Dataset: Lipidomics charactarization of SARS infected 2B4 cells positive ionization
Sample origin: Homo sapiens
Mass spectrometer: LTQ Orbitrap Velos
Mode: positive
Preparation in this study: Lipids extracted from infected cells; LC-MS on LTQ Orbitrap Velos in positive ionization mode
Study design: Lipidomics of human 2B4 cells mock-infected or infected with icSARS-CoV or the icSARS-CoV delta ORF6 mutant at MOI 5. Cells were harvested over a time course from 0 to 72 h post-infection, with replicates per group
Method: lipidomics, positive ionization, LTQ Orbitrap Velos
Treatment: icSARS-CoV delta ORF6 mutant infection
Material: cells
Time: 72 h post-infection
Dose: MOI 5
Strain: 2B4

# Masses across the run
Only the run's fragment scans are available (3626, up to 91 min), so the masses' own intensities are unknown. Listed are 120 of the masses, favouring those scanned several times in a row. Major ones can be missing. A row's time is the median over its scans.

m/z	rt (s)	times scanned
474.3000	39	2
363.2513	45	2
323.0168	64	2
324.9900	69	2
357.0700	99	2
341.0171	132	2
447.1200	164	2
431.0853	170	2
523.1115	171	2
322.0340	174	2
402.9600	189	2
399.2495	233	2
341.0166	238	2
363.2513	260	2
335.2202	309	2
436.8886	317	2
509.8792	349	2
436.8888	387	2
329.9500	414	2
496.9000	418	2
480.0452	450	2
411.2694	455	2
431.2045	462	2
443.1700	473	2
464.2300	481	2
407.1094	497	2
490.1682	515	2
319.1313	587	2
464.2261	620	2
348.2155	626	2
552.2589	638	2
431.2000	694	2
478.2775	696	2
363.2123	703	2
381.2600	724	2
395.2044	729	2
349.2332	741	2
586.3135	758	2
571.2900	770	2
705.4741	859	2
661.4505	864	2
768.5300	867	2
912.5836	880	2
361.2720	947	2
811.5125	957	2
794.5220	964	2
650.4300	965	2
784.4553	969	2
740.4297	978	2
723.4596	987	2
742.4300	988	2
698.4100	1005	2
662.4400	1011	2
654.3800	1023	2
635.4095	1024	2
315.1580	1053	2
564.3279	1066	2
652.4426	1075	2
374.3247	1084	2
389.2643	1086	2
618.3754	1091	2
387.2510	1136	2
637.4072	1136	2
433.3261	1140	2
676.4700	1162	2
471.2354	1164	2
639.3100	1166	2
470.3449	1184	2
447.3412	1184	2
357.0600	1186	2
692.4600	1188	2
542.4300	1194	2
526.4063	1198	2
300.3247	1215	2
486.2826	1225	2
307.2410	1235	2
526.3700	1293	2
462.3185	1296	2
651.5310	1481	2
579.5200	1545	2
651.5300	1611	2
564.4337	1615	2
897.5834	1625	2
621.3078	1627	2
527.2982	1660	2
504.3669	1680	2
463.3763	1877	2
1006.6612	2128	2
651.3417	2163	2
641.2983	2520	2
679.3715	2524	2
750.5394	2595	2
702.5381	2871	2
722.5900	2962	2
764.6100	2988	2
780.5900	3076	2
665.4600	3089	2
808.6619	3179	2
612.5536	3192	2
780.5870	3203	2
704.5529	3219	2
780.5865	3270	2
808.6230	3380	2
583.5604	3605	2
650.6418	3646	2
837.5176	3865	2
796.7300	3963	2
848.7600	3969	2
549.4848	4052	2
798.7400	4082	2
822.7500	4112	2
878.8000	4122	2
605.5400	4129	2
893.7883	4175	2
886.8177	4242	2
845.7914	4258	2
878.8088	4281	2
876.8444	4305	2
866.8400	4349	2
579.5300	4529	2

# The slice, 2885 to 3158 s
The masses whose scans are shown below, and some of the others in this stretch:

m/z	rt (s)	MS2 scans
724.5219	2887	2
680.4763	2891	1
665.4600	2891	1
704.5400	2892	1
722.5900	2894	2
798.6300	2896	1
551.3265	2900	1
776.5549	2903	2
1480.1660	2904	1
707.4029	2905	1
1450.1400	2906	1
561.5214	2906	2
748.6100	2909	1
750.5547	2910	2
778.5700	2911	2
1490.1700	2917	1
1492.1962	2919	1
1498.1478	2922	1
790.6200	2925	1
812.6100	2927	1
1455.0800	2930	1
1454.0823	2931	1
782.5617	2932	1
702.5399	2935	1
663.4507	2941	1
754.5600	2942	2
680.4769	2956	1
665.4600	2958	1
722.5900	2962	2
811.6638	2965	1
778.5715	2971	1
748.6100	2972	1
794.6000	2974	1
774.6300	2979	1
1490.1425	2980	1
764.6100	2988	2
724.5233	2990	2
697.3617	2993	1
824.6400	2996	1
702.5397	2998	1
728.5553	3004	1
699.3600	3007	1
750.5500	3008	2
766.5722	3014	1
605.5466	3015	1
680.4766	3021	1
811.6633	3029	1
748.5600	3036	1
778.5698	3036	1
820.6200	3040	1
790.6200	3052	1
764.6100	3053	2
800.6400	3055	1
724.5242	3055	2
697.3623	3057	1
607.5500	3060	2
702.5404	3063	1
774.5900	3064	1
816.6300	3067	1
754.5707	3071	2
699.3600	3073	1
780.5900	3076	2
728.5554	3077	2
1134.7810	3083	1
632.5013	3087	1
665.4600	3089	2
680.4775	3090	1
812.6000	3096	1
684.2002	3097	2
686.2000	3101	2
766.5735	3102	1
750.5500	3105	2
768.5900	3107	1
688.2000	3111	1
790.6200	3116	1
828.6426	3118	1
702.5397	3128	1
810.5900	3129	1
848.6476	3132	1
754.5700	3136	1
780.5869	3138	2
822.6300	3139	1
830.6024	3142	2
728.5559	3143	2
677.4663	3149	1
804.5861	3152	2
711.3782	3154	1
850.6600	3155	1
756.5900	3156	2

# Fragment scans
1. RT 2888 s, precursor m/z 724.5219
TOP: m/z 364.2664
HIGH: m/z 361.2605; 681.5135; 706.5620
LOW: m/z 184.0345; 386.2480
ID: Best ion formula, uncertain: C41H75NO7P+.

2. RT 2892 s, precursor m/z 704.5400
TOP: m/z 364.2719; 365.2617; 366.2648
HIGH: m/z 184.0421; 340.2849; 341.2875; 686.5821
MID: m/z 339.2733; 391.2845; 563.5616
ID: Best ion formula, uncertain: C42H74NO7+. This scan alone may not settle the call. Some main peaks are unassigned, so the spectrum may be mixed.

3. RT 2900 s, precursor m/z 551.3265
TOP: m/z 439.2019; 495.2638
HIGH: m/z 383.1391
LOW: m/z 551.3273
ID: Likely formula C34H47O4P ([M+H]+, ion C34H48O4P+).
Structure candidates for C34H47O4P [M+H]+, most likely first: bis(2,4-ditert-butylphenyl) phenyl phosphate, CC(C)(C)c1ccc(OP(=O)(Oc2ccccc2)Oc2ccc(C(C)(C)C)cc2C(C)(C)C)c(C(C)(C)C)c1 (0.14); CC(C)(C)c1ccc(OP(=O)(Oc2ccc(C(C)(C)C)cc2)Oc2ccc(C(C)(C)C)cc2C(C)(C)C)cc1 (in silico) (0.03); not listed (0.83)
Peaks: 383.1391 C22H24O4P+; 439.2019 C26H32O4P+; 495.2638 C30H40O4P+ (loss of C4H8); 551.3273 C34H48O4P+ (precursor)

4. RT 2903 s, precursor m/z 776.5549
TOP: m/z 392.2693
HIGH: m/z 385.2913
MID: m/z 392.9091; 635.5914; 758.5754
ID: Composition C45H79NO7P+; not identified further. Likely class: Glycerophospholipids. This scan alone may not settle the call.

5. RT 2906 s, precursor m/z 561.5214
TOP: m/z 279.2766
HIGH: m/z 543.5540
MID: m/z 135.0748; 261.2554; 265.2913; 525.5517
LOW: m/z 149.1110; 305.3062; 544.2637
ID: Best ion formula, uncertain: C37H69O3+. This scan alone may not settle the call. Some main peaks are unassigned, so the spectrum may be mixed.

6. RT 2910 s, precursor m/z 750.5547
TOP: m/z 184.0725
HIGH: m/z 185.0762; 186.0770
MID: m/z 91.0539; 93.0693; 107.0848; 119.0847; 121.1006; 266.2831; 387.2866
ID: Fragments with one fitting formula: 121.1006 C9H13+, 119.0847 C9H11+, 107.0848 C8H11+, 93.0693 C7H9+, 91.0539 C7H7+.

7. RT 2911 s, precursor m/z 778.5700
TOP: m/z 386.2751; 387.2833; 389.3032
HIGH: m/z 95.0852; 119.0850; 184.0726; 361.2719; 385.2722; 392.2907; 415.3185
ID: Best ion formula, uncertain: C45H81NO7P+.
Peaks: 95.0852 C7H11+; 119.0850 C9H11+; 184.0726 C5H15NO4P+; 361.2719 C23H37O3+; 385.2722 C25H37O3+; 389.3032 C25H41O3+; 392.2907 C20H43NO4P+; 415.3185 C27H43O3+

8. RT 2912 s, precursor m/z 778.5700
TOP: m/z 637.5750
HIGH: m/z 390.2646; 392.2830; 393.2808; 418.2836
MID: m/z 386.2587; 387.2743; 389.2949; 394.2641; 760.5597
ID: Best ion formula, uncertain: C45H81NO7P+. This scan alone may not settle the call.

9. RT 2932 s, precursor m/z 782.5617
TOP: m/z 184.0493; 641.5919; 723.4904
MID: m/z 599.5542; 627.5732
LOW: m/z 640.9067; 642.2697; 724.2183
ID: Best ion formula, uncertain: C44H81NO8P+. This scan alone may not settle the call.
Peaks: 723.4904 C41H72O8P+ (loss of C3H9N)

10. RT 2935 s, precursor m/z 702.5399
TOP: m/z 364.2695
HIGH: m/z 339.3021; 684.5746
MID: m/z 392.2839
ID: Best ion formula, uncertain: C39H77NO7P+.

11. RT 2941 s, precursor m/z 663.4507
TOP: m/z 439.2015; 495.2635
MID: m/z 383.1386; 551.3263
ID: Likely Tris(2,4-di-tert-butylphenyl)phosphate, CC(C)(C)c1ccc(OP(=O)(Oc2ccc(C(C)(C)C)cc2C(C)(C)C)Oc2ccc(C(C)(C)C)cc2C(C)(C)C)c(C(C)(C)C)c1 or a close isomer (C42H63O4P, [M+H]+). Likely class: Organic phosphoric acids and derivatives.
Structure candidates for C42H63O4P [M+H]+, most likely first: Tris(2,4-di-tert-butylphenyl)phosphate, CC(C)(C)c1ccc(OP(=O)(Oc2ccc(C(C)(C)C)cc2C(C)(C)C)Oc2ccc(C(C)(C)C)cc2C(C)(C)C)c(C(C)(C)C)c1 (0.43); tris(3,5-ditert-butylphenyl) phosphate, CC(C)(C)c1cc(OP(=O)(Oc2cc(C(C)(C)C)cc(C(C)(C)C)c2)Oc2cc(C(C)(C)C)cc(C(C)(C)C)c2)cc(C(C)(C)C)c1 (0.03); not listed (0.54)
Peaks: 383.1386 C22H24O4P+; 439.2015 C26H32O4P+; 495.2635 C30H40O4P+; 551.3263 C34H48O4P+

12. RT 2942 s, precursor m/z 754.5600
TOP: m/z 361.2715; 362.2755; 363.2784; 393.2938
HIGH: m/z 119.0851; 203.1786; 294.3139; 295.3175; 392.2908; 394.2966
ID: Fragments with one fitting formula: 119.0851 C9H11+.

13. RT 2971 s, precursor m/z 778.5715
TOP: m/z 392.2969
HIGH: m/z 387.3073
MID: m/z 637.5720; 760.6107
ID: Best ion formula, uncertain: C45H81NO7P+. This scan alone may not settle the call.

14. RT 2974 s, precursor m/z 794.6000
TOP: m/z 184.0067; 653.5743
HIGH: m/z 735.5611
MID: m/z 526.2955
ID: Best ion formula, uncertain: C46H85NO7P+. Likely class: Glycerophospholipids.

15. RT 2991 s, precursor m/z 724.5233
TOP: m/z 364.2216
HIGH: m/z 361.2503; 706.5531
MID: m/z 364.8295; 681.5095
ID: Composition C41H75NO7P+; not identified further. This scan alone may not settle the call.

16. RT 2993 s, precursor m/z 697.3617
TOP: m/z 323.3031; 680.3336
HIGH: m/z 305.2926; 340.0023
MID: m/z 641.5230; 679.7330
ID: Candidate ion formulas, none certain: C29H59N2NaO13P+ 0.15.

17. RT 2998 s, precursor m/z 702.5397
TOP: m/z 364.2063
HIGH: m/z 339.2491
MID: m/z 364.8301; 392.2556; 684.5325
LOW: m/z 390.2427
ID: Best ion formula, uncertain: C39H77NO7P+.

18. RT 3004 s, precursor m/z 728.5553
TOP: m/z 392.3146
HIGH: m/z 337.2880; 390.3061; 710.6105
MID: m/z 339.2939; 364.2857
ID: Composition C41H79NO7P+; not identified further. Likely class: Glycerophospholipids. This scan alone may not settle the call.
Peaks: 337.2880 C25H37+; 392.3146 C24H42NO3+

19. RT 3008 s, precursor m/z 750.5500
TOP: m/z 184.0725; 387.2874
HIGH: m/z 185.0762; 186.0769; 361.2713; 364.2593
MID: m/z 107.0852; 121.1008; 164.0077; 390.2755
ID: Fragments with one fitting formula: 121.1008 C9H13+, 107.0852 C8H11+.

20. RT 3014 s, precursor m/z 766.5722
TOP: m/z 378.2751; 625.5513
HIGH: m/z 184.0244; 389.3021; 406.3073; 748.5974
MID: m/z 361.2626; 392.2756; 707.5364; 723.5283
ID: Best ion formula, uncertain: C44H81NO7P+. Likely class: Glycerophospholipids.
Peaks: 378.2751 C19H41NO4P+; 389.3021 C25H41O3+; 625.5513 C42H73O3+; 707.5364 C42H76O6P+ (loss of C2H5NO); 723.5283 C42H76O7P+ (loss of C2H5N)

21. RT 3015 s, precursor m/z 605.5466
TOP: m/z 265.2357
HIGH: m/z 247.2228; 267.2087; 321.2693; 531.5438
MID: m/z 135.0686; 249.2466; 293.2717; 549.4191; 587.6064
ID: Composition C39H73O4+; not identified further. This scan alone may not settle the call.

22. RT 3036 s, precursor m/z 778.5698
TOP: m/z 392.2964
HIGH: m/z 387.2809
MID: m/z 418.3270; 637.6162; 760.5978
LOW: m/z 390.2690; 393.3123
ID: Best ion formula, uncertain: C45H81NO7P+. This scan alone may not settle the call.

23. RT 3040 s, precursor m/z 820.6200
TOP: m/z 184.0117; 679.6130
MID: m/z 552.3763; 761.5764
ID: Best ion formula, uncertain: C48H87NO7P+. This scan alone may not settle the call.
Peaks: 679.6130 C43H84O3P+

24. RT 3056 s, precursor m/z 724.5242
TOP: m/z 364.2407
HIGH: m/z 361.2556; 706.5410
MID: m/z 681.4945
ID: Best ion formula, uncertain: C41H75NO7P+. This scan alone may not settle the call.

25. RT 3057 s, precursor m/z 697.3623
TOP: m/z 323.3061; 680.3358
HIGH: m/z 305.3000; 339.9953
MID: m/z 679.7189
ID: Losses from the precursor: NH3 to 680.3358.

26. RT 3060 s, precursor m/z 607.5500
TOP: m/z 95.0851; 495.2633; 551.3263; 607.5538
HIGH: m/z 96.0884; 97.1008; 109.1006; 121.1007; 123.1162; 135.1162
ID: Fragments with one fitting formula: 135.1162 C10H15+, 123.1162 C9H15+, 121.1007 C9H13+, 109.1006 C8H13+, 97.1008 C7H13+, 95.0851 C7H11+.

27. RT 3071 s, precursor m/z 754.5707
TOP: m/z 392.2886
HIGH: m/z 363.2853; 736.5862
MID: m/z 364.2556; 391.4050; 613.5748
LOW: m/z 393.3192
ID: Composition C43H81NO7P+; not identified further.

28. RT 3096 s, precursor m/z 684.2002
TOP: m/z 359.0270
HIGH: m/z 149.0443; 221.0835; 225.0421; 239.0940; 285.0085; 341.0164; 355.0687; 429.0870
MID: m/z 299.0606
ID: Likely siloxane background ion.

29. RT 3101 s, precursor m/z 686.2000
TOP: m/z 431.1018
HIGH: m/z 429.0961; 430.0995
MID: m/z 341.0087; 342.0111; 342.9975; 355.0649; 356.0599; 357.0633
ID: Likely siloxane background ion. This scan alone may not settle the call.

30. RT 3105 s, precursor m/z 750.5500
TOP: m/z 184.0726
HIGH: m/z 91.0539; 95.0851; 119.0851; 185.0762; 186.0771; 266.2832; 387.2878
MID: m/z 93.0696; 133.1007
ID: Fragments with one fitting formula: 133.1007 C10H13+, 119.0851 C9H11+, 95.0851 C7H11+, 93.0696 C7H9+, 91.0539 C7H7+.

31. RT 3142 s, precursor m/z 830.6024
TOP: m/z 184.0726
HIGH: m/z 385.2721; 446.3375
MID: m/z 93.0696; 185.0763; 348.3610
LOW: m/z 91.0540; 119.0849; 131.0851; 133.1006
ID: Composition C49H85NO7P+; not identified further. Likely class: Glycerophospholipids.
Peaks: 93.0696 C7H9+; 184.0726 C5H15NO4P+; 348.3610 C24H46N+; 385.2721 C25H37O3+; 446.3375 C24H49NO4P+

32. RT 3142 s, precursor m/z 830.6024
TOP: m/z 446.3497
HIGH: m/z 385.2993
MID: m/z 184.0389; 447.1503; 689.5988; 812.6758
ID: Best ion formula, uncertain: C49H85NO7P+. Likely class: Glycerophospholipids. This scan alone may not settle the call.
Peaks: 184.0389 C11H6NO2+; 689.5988 C44H82O3P+

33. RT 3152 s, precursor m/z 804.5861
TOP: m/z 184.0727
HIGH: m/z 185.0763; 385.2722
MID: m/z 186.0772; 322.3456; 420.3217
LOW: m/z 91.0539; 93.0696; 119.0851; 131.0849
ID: Composition C47H83NO7P+; not identified further. Likely class: Glycerophospholipids.
Peaks: 184.0727 C5H15NO4P+; 322.3456 C22H44N+; 385.2722 C25H37O3+; 420.3217 C22H47NO4P+

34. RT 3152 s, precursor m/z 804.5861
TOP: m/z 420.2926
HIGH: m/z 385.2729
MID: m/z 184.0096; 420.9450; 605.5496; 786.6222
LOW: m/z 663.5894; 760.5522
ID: Best ion formula, uncertain: C47H83NO7P+.
Peaks: 385.2729 C25H37O3+; 605.5496 C39H73O4+

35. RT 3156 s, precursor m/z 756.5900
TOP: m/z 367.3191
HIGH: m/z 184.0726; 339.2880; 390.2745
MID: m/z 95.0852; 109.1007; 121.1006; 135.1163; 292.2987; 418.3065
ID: Composition C43H83NO7P+; not identified further. Likely class: Glycerophospholipids.
Peaks: 95.0852 C7H11+; 109.1007 C8H13+; 121.1006 C9H13+; 135.1163 C10H15+; 184.0726 C5H15NO4P+; 292.2987 C20H38N+; 339.2880 C21H39O3+; 367.3191 C23H43O3+; 390.2745 C20H41NO4P+; 418.3065 C22H45NO4P+

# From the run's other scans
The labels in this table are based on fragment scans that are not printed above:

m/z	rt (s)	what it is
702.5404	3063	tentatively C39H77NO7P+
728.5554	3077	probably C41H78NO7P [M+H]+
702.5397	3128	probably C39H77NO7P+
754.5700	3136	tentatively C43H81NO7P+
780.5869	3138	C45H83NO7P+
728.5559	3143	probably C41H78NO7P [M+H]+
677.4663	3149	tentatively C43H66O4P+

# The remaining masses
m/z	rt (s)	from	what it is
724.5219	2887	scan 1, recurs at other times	tentatively C41H75NO7P+ (perhaps background, or a peak's tail)
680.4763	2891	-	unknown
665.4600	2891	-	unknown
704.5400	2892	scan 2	tentatively C42H74NO7+ (the spectrum may be mixed)
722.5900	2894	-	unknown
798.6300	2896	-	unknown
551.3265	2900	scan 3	probably C34H47O4P [M+H]+
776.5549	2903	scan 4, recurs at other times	probably C45H79NO7P+ (perhaps background, or a peak's tail)
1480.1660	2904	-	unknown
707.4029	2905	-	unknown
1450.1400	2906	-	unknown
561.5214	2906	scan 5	tentatively C37H69O3+ (the spectrum may be mixed)
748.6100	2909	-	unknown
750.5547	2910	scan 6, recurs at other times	unknown (perhaps background, or a peak's tail)
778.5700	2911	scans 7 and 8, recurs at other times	tentatively C45H81NO7P+ (perhaps background, or a peak's tail)
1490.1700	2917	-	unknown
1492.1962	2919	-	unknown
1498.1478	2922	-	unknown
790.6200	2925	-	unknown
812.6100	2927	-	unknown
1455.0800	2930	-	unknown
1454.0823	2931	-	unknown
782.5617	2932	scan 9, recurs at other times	tentatively C44H81NO8P+ (perhaps background, or a peak's tail)
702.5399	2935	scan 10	tentatively C39H77NO7P+
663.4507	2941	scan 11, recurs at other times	likely Tris(2,4-di-tert-butylphenyl)phosphate or an isomer, C42H63O4P [M+H]+, usually a lab contaminant (perhaps background, or a peak's tail)
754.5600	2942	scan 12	unknown
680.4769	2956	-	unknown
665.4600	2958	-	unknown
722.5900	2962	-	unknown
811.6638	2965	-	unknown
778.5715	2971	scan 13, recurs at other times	tentatively C45H81NO7P+ (perhaps background, or a peak's tail)
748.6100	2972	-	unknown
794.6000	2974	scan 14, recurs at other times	tentatively C46H85NO7P+ (perhaps background, or a peak's tail)
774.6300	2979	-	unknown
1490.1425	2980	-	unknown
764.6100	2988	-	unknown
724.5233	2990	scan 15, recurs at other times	probably C41H75NO7P+ (perhaps background, or a peak's tail)
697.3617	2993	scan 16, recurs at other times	unknown (perhaps background, or a peak's tail)
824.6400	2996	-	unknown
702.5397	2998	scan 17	tentatively C39H77NO7P+
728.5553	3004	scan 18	probably C41H79NO7P+
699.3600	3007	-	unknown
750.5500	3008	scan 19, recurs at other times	unknown (perhaps background, or a peak's tail)
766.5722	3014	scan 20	tentatively C44H81NO7P+
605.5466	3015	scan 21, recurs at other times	probably C39H73O4+ (perhaps background, or a peak's tail)
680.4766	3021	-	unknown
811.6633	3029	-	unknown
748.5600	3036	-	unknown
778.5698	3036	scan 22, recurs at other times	tentatively C45H81NO7P+ (perhaps background, or a peak's tail)
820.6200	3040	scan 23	tentatively C48H87NO7P+
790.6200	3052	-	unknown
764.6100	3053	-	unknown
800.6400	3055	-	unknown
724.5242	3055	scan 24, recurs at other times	tentatively C41H75NO7P+ (perhaps background, or a peak's tail)
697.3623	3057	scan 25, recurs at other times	unknown (perhaps background, or a peak's tail)
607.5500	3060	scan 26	unknown
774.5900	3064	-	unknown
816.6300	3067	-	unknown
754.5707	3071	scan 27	probably C43H81NO7P+
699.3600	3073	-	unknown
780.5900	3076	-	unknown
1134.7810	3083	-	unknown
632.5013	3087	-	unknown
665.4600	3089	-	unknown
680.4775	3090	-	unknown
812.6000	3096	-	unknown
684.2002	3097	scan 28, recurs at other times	probably a siloxane background ion (perhaps background, or a peak's tail)
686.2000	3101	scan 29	probably a siloxane background ion
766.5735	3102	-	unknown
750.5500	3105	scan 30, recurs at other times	unknown (perhaps background, or a peak's tail)
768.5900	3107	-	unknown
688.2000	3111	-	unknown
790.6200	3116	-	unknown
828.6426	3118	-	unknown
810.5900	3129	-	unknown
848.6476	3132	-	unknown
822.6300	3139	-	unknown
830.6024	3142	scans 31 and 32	C49H85NO7P+
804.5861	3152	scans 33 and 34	C47H83NO7P+
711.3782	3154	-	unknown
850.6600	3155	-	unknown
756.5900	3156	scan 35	C43H83NO7P+